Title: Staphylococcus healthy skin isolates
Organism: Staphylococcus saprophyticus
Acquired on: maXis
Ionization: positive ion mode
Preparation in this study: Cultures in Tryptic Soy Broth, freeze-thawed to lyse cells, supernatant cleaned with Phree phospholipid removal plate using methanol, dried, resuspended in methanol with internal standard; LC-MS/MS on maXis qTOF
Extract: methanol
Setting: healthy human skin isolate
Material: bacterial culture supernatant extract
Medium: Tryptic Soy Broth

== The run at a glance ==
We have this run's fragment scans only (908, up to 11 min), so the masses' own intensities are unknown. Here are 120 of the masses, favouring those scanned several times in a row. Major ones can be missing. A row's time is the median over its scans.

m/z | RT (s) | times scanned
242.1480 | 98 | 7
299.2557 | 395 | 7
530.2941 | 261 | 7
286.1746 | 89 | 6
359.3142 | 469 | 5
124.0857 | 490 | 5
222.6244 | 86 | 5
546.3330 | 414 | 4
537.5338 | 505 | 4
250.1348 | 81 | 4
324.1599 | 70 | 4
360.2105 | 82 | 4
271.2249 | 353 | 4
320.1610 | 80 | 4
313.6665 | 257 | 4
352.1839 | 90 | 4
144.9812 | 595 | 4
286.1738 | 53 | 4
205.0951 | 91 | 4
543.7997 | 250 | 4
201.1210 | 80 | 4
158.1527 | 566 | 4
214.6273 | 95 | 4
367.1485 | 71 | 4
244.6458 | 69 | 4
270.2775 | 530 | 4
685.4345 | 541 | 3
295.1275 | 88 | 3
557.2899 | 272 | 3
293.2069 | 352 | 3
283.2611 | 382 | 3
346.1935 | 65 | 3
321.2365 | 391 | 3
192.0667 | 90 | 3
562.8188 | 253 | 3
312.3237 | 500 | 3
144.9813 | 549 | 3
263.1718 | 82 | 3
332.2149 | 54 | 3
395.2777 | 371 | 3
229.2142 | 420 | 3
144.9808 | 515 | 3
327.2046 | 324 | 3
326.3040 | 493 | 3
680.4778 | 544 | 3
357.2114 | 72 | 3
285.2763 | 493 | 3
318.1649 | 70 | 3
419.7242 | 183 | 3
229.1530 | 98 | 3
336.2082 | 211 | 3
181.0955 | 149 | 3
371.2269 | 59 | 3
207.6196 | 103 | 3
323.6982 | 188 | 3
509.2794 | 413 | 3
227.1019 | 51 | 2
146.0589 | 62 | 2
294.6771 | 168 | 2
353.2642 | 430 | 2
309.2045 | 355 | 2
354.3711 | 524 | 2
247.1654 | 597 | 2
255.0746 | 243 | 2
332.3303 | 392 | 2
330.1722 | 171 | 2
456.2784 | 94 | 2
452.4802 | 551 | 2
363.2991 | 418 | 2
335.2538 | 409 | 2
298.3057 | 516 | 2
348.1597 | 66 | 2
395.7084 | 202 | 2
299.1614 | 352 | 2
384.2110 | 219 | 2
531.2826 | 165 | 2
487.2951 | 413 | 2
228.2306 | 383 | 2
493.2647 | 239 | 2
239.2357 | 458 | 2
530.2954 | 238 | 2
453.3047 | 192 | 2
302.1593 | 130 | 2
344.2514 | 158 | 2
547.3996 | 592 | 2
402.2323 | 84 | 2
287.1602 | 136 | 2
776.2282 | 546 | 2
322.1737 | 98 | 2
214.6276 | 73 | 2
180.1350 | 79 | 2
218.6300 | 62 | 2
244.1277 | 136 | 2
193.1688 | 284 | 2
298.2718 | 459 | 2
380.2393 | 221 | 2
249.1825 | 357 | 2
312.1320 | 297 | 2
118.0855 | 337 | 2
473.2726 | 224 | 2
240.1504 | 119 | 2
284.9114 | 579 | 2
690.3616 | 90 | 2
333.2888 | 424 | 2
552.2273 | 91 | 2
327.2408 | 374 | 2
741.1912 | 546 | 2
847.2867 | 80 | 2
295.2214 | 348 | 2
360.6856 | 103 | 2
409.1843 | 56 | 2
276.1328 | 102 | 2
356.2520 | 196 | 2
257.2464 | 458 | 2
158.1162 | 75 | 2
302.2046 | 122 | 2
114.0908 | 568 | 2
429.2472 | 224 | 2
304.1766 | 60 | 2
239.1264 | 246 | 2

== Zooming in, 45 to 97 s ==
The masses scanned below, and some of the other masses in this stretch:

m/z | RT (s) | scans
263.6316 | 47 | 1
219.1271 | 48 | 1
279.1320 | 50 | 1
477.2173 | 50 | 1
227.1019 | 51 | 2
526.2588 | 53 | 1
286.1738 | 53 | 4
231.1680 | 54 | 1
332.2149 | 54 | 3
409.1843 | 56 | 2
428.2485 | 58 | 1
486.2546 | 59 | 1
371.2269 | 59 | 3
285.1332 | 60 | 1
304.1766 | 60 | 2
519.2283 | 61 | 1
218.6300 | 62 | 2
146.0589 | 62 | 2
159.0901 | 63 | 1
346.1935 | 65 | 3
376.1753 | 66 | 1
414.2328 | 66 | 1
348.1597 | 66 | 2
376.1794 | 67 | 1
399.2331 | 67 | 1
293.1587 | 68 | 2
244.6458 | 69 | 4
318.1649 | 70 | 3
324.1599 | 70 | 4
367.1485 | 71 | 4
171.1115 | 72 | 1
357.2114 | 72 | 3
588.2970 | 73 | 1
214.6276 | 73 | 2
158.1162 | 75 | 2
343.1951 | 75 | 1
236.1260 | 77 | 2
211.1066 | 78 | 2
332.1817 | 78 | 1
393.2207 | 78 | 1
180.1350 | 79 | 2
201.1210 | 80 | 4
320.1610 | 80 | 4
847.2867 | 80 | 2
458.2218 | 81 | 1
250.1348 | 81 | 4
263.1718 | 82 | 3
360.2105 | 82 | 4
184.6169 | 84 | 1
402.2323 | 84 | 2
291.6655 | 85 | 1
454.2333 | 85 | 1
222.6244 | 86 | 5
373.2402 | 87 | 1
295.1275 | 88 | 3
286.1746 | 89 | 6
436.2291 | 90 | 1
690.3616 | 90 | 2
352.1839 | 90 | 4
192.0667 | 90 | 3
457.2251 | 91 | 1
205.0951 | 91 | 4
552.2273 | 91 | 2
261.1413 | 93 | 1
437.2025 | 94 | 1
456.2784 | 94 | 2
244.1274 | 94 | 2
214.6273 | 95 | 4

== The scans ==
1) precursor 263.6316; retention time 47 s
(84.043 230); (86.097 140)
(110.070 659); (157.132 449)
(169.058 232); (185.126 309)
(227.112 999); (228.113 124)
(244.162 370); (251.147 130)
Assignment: Formula: undetermined. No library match.

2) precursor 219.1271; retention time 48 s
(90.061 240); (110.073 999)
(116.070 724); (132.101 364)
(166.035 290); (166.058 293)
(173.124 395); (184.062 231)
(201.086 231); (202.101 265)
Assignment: Losses from the precursor: NH3 to 202.101. Formula: undetermined. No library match.

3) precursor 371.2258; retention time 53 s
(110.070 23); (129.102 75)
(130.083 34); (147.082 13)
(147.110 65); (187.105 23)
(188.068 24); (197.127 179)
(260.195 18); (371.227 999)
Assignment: C17H31N4O5+; most likely C17H30N4O5 as [M+H]+. No structure assigned. A better scan would help confirm this. Confidence 0.77.
Possible structures for C17H30N4O5 [M+H]+ (probability): Pyroglutamylisoleucyllysine, CCC(C)C(NC(=O)C1CCC(=O)N1)C(=O)NC(CCCCN)C(=O)O 0.10 | PyroGlu-Leu-Lys, CC(C)CC(NC(=O)C1CCC(=O)N1)C(=O)NC(CCCCN)C(=O)O 0.09 | other 0.81
Peak formulas, by exact mass: 371.227 precursor | 260.195 C12H26N3O3+ | 197.127 C10H17N2O2+ | 129.102 C6H13N2O+ | 110.070 C5H8N3+

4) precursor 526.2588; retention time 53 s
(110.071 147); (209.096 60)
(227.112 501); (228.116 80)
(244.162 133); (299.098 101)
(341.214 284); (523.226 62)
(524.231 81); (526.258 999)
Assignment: [M+H]+ of C22H35N7O8; a weak lead is CC(C)CC(NC(=O)CNC(=O)C(N)CCC(=O)O)C(=O)NC(Cc1cnc[nH]1)C(=O)NC(C)C(=O)O or something close to it. Confidence 0.51. Class: Polypeptides. A better scan would help confirm this.
Possible structures for C22H35N7O8 [M+H]+ (probability): CC(C)CC(NC(=O)CNC(=O)C(N)CCC(=O)O)C(=O)NC(Cc1cnc[nH]1)C(=O)NC(C)C(=O)O 0.22 | CCC(C)C(NC(=O)CNC(=O)C(N)CCC(=O)O)C(=O)NC(Cc1cnc[nH]1)C(=O)NC(C)C(=O)O (in silico) 0.03 | other 0.75
Peak formulas, by exact mass: 526.258 precursor | 299.098 C11H15N4O6+ | 209.096 C15H13O+ | 110.071 C5H8N3+

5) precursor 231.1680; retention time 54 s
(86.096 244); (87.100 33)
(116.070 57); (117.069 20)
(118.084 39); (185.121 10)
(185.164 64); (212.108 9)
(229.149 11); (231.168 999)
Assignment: C11H23N2O3+; most likely C11H22N2O3 as [M+H]+. No structure assigned. Confidence 0.97. Class: Carboxylic acids and derivatives.
Peak formulas, by exact mass: 231.168 precursor | 185.164 C10H21N2O+ (CH2O2 lost) | 118.084 C5H12NO2+ | 117.069 C9H9+ | 116.070 C5H10NO2+ | 86.096 C5H12N+

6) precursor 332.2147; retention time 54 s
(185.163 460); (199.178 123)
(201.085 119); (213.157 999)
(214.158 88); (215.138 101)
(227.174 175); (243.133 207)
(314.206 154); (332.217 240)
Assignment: C15H30N3O5+; most likely C15H29N3O5 as [M+H]+. No structure assigned. A better scan would help confirm this. Confidence 0.92.
Peak formulas, by exact mass: 332.217 precursor | 314.206 C15H28N3O4+ (H2O lost) | 243.133 C11H19N2O4+ (C4H11NO lost) | 227.174 C12H23N2O2+ | 215.138 C10H19N2O3+ | 201.085 C8H13N2O4+ | 185.163 C10H21N2O+

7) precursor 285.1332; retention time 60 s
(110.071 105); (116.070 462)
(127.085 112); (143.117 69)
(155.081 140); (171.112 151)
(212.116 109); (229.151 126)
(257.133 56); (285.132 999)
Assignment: [M+H]+ of C15H16N4O2; a weak lead is CYCLO(-HIS-PHE), O=C1NC(Cc2cnc[nH]2)C(=O)NC1Cc1ccccc1 or something close to it. Confidence 0.58.
Peak formulas, by exact mass: 285.132 precursor | 212.116 C13H14N3+ (C2H3NO2 lost) | 155.081 C7H11N2O2+ | 127.085 C6H11N2O+ | 116.070 C5H10NO2+ | 110.071 C5H8N3+

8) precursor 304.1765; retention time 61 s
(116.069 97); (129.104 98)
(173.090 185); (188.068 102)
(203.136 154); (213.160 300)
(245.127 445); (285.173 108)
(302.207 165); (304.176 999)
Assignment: [M+H]+ of C15H21N5O2; a weak lead is N=C(N)NCCCC1NC(=O)C(Cc2ccccc2)NC1=O or something close to it. A better scan would help confirm this. Confidence 0.58.
Peak formulas, by exact mass: 304.176 precursor | 245.127 C14H17N2O2+ (CH5N3 lost)

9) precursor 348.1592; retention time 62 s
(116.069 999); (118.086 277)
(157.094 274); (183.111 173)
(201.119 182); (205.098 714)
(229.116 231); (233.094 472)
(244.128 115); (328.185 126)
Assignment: Best ion formula, uncertain: C14H26N3O5S+. Confidence 0.59.
Possible structures for C14H25N3O5S [M+H]+ (probability): Thr-Met-Pro, CSCCC(NC(=O)C(N)C(C)O)C(=O)N1CCCC1C(=O)O 0.14 | other 0.86
Peak formulas, by exact mass: 244.128 C10H18N3O4+ | 229.116 C10H17N2O4+ | 205.098 C11H13N2O2+ | 183.111 C9H15N2O2+ | 118.086 C5H12NO2+ | 116.069 C5H10NO2+

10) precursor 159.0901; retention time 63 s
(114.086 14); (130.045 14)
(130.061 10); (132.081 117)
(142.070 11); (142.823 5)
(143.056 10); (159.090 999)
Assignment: Tentatively 1,5-Naphthalenediamine, Nc1cccc2c(N)cccc12 (C10H10N2, [M+H]+). Confidence 0.51.
Possible structures for C10H10N2 [M+H]+ (probability): 1,5-Naphthalenediamine, Nc1cccc2c(N)cccc12 0.51 | 5,6,7,8-tetrahydroisoquinoline-5-carbonitrile, N#CC1CCCc2cnccc21 0.03 | other 0.46
Peak formulas, by exact mass: 159.090 precursor | 132.081 C9H10N+ (HCN lost)

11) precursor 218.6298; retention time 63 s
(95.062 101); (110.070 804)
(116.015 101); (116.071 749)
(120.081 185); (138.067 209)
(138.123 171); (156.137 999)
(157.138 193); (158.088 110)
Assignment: Formula: undetermined. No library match.

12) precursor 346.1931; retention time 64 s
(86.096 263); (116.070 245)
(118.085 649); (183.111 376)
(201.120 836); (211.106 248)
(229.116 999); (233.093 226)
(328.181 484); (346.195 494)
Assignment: [M+H]+ of C15H27N3O6; a weak lead is Glu-Val-Val, CC(C)C(NC(=O)C(NC(=O)C(N)CCC(=O)O)C(C)C)C(=O)O or something close to it. Confidence 0.51.
Possible structures for C15H27N3O6 [M+H]+ (probability): Glu-Val-Val, CC(C)C(NC(=O)C(NC(=O)C(N)CCC(=O)O)C(C)C)C(=O)O 0.36 | other 0.64
Peak formulas, by exact mass: 233.093 C12H13N2O3+ | 229.116 C10H17N2O4+ | 211.106 C10H15N2O3+ | 183.111 C9H15N2O2+ | 118.085 C5H12NO2+ | 116.070 C5H10NO2+ | 86.096 C5H12N+

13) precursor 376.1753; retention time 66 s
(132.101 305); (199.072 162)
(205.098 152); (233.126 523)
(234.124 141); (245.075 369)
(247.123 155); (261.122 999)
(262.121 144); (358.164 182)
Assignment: Losses from the precursor: H2O to 358.164. Formula: undetermined. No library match.

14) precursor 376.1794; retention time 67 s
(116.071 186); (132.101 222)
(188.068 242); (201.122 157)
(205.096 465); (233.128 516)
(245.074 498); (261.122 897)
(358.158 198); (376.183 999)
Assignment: Small ions: 116.071 C5H10NO2+. Formula: undetermined. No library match.

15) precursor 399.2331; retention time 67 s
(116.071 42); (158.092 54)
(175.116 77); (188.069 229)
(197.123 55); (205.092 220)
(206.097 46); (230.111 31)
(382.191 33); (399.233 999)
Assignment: Best ion formula, uncertain: C17H31N6O5+. The call may need more than this one scan. Confidence 0.56.
Peak formulas, by exact mass: 399.233 precursor | 230.111 C9H16N3O4+ | 205.092 C6H13N4O4+ | 197.123 C5H17N4O4+ | 158.092 C6H12N3O2+ | 116.071 C5H10NO2+

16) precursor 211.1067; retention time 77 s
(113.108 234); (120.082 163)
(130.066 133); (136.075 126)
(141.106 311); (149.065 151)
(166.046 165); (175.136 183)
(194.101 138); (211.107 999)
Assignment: Best ion formula, uncertain: C10H15N2O3+. A better scan would help confirm this.

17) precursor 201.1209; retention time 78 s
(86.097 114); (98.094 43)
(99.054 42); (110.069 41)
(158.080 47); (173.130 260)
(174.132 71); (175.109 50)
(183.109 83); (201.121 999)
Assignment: C9H17N2O3+; most likely C9H16N2O3 as [M+H]+. No structure assigned. Confidence 0.86. Class: Carboxylic acids and derivatives. A better scan would help confirm this.
Possible structures for C9H16N2O3 [M+H]+ (probability): CC(C)CC1N=C(O)C(CO)N=C1O 0.28 | Cyclo-(Ile-Ser), CCC(C)C1NC(=O)C(CO)NC1=O 0.21 | other 0.51
Peak formulas, by exact mass: 175.109 C7H15N2O3+ (C2H2 lost) | 173.130 C8H17N2O2+ (CO lost) | 158.080 C7H12NO3+ (C2H5N lost) | 99.054 C4H7N2O+ | 98.094 C6H12N+ | 86.097 C5H12N+

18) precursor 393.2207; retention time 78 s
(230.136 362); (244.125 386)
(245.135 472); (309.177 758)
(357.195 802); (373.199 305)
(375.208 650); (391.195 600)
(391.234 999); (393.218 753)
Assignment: Best ion formula, uncertain: C17H33N2O8+. A better scan would help confirm this. Confidence 0.73.
Peak formulas, by exact mass: 393.218 precursor | 375.208 C17H31N2O7+ (H2O lost) | 245.135 C12H21O5+ | 230.136 C11H20NO4+

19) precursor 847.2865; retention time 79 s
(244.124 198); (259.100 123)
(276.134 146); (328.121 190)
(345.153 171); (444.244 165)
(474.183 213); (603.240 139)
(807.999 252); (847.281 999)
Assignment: Formula: undetermined. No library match.

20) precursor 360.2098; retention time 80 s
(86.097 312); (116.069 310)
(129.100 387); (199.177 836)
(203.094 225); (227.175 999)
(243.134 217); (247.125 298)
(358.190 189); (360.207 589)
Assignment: Small ions: 116.069 C5H10NO2+, 86.097 C5H12N+. Commonly read as 86.097 (leucine or isoleucine immonium), though other structures fit. Formula: undetermined. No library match.

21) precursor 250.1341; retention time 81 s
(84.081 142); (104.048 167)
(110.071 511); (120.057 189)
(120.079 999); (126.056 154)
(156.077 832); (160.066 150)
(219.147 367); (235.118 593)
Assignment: Small ions: 84.081 C5H10N+. Formula: undetermined. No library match.

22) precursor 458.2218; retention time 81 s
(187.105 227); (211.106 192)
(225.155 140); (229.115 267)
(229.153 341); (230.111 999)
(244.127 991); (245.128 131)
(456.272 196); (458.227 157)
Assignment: C19H32N5O8+; most likely C19H31N5O8 as [M+H]+. No structure assigned. Confidence 0.77.
Possible structures for C19H31N5O8 [M+H]+ (probability): CC(C)C(NC(=O)C(N)CCC(=O)O)C(=O)N1CCCC1C(=O)NC(CC(N)=O)C(=O)O (in silico) 0.16 | other 0.84
Peak formulas, by exact mass: 458.227 precursor | 229.153 C11H21N2O3+ | 225.155 C7H21N4O4+ | 211.106 C10H15N2O3+

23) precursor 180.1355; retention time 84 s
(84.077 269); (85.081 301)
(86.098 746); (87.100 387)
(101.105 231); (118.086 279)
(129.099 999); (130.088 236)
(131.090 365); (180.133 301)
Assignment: Best ion formula, uncertain: C11H18NO+. A better scan would help confirm this. Much of the strong signal is not assigned to this ion.

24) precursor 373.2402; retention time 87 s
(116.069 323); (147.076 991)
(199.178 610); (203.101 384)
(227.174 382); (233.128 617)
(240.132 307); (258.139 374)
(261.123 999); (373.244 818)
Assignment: Small ions: 116.069 C5H10NO2+. Formula: undetermined. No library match.

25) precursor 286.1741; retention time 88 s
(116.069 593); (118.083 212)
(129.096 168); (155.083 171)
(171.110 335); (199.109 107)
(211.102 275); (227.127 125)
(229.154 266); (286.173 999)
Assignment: Best ion formula, uncertain: C13H24N3O4+. A better scan would help confirm this.

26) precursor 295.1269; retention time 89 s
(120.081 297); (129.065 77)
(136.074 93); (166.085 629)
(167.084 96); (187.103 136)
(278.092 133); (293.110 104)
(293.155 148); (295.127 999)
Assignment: [M+H]+ of C14H18N2O5; a weak lead is Glutamylphenylalanine, NC(CCC(=O)NC(Cc1ccccc1)C(=O)O)C(=O)O or something close to it. Confidence 0.56. Class: Carboxylic acids and derivatives.
Possible structures for C14H18N2O5 [M+H]+ (probability): Glutamylphenylalanine, NC(CCC(=O)NC(Cc1ccccc1)C(=O)O)C(=O)O 0.35 | 4-amino-4-[(1-carboxy-2-phenylethyl)carbamoyl]butanoic acid, NC(CCC(=O)O)C(=O)NC(Cc1ccccc1)C(=O)O 0.04 | other 0.61
Peak formulas, by exact mass: 295.127 precursor | 167.084 C13H11+ | 166.085 C9H12NO2+ | 136.074 C8H10NO+ | 129.065 C5H9N2O2+ | 120.081 C8H10N+

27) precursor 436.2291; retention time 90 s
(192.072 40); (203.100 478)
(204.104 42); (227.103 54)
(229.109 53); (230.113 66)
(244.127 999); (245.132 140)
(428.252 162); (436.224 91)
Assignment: Formula candidates: C20H39NO5PS+, score 0.09. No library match.

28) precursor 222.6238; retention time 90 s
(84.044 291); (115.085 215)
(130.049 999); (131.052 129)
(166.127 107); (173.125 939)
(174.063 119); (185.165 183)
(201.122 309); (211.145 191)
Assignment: Formula: undetermined. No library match.

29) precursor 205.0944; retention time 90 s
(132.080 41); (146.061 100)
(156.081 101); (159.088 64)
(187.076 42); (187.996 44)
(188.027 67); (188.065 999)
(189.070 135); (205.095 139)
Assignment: The ion is C11H13N2O2+. A better scan would help confirm this.

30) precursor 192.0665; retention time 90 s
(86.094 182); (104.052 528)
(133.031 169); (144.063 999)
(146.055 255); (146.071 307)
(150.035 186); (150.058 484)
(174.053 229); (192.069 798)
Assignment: The ion is C7H14NO3S+. A better scan would help confirm this.

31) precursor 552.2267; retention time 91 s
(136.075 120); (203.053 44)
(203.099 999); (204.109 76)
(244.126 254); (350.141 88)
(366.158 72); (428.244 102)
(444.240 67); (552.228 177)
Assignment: C24H34N5O10+; most likely C24H33N5O10 as [M+H]+. No structure assigned. Confidence 0.93. Class: Polypeptides. A better scan would help confirm this.
Possible structures for C24H33N5O10 [M+H]+ (probability): CC(NC(=O)C(N)CC(=O)O)C(=O)NC(Cc1ccc(O)cc1)C(=O)N1CCCC1C(=O)NC(CO)C(=O)O 0.49 | other 0.51
Peak formulas, by exact mass: 552.228 precursor | 244.126 C5H18N5O6+ | 204.109 C6H14N5O3+ | 136.075 C8H10NO+

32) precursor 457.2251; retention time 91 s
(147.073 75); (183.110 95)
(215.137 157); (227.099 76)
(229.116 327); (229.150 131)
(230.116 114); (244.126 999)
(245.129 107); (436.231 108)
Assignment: Best ion formula, uncertain: C20H33N4O8+. Another ion of the same compound would help confirm this. Confidence 0.57.
Peak formulas, by exact mass: 244.126 C10H18N3O4+ | 227.099 C5H15N4O6+ | 215.137 C10H19N2O3+ | 183.110 C4H15N4O4+

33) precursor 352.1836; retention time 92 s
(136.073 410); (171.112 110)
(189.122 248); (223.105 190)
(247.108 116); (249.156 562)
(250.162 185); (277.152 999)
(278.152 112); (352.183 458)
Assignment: [M+H]+ of C17H25N3O5; a weak lead is Tyr-Leu-Gly, CC(C)CC(NC(=O)C(N)Cc1ccc(O)cc1)C(=O)NCC(=O)O or something close to it. Confidence 0.50.
Possible structures for C17H25N3O5 [M+H]+ (probability): Tyr-Leu-Gly, CC(C)CC(NC(=O)C(N)Cc1ccc(O)cc1)C(=O)NCC(=O)O 0.14 | Tyr-Ile-Gly, CCC(C)C(NC(=O)C(N)Cc1ccc(O)cc1)C(=O)NCC(=O)O 0.05 | other 0.81
Peak formulas, by exact mass: 352.183 precursor | 277.152 C15H21N2O3+ (C2H5NO2 lost) | 247.108 C13H15N2O3+ | 223.105 C11H15N2O3+ | 189.122 C8H17N2O3+ | 171.112 C8H15N2O2+

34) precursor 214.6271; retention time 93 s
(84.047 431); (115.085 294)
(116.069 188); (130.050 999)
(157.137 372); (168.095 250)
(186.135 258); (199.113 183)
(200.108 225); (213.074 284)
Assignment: Formula: undetermined. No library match.

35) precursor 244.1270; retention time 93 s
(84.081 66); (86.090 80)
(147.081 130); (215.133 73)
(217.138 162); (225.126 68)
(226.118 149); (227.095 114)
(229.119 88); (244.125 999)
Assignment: Losses from the precursor: H2O to 226.118. Small ions: 84.081 C5H10N+. Commonly read as 84.081 (lysine or pipecolate immonium), though other structures fit. Formula: undetermined. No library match.

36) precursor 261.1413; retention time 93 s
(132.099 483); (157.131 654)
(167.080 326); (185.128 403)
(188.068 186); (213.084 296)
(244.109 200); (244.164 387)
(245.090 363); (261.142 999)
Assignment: The ion is C11H21N2O5+. A better scan would help confirm this.

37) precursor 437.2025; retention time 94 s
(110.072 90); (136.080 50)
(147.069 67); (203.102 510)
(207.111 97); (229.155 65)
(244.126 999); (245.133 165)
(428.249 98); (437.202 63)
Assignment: Formula candidates: C20H29N4O7+, score 0.26. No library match.

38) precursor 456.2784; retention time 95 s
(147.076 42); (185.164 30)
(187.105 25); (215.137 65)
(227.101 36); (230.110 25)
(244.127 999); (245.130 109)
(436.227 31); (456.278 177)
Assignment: C21H38N5O6+; most likely C21H37N5O6 as [M+H]+. No structure assigned. Confidence 0.74.
Possible structures for C21H37N5O6 [M+H]+ (probability): CCC(C)C(N)C(=O)NC(C(=O)N1CCCC1C(=O)NC(CCC(N)=O)C(=O)O)C(C)C (in silico) 0.06 | CC(C)CC(N)C(=O)NC(C(=O)N1CCCC1C(=O)NC(CCC(N)=O)C(=O)O)C(C)C (in silico) 0.04 | other 0.90
Peak formulas, by exact mass: 456.278 precursor | 147.076 C5H11N2O3+

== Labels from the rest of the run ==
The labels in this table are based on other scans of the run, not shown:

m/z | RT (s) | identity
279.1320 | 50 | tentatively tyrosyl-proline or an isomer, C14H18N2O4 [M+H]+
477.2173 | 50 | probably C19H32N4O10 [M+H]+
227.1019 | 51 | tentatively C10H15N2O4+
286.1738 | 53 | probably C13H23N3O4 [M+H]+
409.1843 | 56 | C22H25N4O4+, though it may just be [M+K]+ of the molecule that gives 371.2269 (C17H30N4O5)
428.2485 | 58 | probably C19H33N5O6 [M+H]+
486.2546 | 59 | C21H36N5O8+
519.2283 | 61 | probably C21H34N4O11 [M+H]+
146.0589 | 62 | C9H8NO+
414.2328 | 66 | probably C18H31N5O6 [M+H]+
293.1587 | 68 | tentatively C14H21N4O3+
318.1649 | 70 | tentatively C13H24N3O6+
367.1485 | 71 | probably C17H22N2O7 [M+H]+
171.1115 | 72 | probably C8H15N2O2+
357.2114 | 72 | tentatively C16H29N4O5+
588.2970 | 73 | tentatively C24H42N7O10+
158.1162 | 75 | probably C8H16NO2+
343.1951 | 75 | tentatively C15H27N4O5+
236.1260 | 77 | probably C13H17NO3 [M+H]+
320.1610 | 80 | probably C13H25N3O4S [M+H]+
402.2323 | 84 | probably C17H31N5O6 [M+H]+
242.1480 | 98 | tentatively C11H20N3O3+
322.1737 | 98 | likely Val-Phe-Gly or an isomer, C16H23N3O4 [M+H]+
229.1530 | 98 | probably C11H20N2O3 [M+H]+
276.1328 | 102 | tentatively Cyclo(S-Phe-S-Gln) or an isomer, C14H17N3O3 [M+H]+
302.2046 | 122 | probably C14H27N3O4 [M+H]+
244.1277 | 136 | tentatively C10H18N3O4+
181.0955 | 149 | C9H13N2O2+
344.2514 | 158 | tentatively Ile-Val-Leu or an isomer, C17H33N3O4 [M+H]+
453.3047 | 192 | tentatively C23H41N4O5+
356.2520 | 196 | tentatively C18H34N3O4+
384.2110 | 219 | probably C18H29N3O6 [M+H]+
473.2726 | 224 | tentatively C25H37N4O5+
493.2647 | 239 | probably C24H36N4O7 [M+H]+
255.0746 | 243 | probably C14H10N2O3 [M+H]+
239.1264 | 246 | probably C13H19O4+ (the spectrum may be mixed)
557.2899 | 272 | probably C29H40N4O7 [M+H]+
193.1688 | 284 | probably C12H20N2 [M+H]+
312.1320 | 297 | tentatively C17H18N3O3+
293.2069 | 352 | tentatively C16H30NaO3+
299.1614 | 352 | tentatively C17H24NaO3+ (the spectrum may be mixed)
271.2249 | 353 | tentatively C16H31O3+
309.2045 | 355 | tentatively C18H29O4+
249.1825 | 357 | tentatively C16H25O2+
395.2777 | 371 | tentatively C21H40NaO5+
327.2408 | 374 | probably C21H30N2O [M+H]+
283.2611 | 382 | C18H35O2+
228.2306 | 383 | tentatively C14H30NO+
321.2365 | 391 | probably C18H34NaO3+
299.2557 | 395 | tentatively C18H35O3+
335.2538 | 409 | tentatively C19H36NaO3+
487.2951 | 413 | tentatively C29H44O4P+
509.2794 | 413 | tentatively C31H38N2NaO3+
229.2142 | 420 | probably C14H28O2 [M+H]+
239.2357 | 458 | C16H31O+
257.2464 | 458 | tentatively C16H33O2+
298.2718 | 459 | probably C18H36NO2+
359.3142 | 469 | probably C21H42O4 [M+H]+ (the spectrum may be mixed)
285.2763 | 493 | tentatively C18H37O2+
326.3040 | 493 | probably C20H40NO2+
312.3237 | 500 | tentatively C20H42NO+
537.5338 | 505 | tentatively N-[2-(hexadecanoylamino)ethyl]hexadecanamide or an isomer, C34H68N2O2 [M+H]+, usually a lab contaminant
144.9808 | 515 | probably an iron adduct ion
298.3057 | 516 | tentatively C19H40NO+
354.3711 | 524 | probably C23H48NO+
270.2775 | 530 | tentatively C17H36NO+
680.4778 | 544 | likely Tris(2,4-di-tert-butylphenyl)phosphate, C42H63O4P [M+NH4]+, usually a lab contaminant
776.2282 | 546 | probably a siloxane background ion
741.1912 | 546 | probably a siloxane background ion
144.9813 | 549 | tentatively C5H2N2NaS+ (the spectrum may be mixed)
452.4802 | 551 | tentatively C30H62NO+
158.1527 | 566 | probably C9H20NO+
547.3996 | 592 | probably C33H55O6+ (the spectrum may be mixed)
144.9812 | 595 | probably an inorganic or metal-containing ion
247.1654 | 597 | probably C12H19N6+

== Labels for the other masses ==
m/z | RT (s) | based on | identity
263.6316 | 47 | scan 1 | unknown
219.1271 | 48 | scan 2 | unknown
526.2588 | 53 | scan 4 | tentatively CC(C)CC(NC(=O)CNC(=O)C(N)CCC(=O)O)C(=O)NC(Cc1cnc[nH]1)C(=O)NC(C)C(=O)O or an isomer, C22H35N7O8 [M+H]+
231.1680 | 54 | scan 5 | probably C11H22N2O3 [M+H]+
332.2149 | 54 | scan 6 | probably C15H29N3O5 [M+H]+
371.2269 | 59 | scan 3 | probably C17H30N4O5 [M+H]+
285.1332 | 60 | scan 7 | tentatively CYCLO(-HIS-PHE) or an isomer, C15H16N4O2 [M+H]+
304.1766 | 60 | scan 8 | tentatively N=C(N)NCCCC1NC(=O)C(Cc2ccccc2)NC1=O or an isomer, C15H21N5O2 [M+H]+
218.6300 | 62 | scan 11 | unknown
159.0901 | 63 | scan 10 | tentatively 1,5-Naphthalenediamine, C10H10N2 [M+H]+, usually a lab contaminant
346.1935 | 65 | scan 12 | tentatively Glu-Val-Val or an isomer, C15H27N3O6 [M+H]+
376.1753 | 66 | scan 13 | unknown
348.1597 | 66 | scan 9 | tentatively C14H26N3O5S+
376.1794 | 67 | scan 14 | unknown
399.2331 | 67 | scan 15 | tentatively C17H31N6O5+
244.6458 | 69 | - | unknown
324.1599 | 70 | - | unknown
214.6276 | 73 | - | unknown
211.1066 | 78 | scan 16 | tentatively C10H15N2O3+
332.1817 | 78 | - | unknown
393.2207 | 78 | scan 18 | tentatively C17H33N2O8+
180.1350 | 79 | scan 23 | tentatively C11H18NO+ (the spectrum may be mixed)
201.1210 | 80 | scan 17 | probably C9H16N2O3 [M+H]+
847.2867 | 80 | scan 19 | unknown
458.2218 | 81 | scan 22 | probably C19H31N5O8 [M+H]+
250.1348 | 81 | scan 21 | unknown
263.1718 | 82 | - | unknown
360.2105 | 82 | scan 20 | unknown
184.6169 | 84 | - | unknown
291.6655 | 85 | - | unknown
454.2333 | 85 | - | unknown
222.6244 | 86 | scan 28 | unknown
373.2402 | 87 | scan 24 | unknown
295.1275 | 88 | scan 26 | tentatively Glutamylphenylalanine or an isomer, C14H18N2O5 [M+H]+
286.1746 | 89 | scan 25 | tentatively C13H24N3O4+
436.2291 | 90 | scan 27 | unknown
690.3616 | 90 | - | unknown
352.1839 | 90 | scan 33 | tentatively Tyr-Leu-Gly or an isomer, C17H25N3O5 [M+H]+
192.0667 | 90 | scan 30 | probably C7H14NO3S+
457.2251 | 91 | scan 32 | tentatively C20H33N4O8+
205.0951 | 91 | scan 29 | probably C11H13N2O2+
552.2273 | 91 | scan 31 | probably C24H33N5O10 [M+H]+
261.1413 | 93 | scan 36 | probably C11H21N2O5+
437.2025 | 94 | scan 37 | unknown
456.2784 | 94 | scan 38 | probably C21H37N5O6 [M+H]+
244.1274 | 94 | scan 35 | unknown
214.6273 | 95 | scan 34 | unknown
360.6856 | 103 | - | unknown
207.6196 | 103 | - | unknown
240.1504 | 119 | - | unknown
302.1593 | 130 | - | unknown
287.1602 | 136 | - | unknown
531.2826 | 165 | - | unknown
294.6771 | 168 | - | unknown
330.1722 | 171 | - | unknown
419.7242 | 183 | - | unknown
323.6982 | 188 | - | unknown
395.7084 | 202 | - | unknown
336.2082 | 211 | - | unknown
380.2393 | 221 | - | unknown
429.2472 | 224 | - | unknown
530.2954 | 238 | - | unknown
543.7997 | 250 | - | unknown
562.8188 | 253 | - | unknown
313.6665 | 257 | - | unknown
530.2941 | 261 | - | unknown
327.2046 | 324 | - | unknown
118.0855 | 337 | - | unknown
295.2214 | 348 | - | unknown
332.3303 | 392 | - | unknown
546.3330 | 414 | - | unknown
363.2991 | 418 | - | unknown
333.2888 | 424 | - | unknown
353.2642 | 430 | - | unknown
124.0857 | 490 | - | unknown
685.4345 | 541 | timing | probably [M+Na]+ of the molecule that gives 680.4778 (likely Tris(2,4-di-tert-butylphenyl)phosphate), usually a lab contaminant
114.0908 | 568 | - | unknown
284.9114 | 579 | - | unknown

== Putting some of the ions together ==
- At 544 s, 2 masses probably come from one molecule, likely Tris(2,4-di-tert-butylphenyl)phosphate (C42H63O4P), usually a lab contaminant: 680.4778 [M+NH4]+ and 685.4345 [M+Na]+.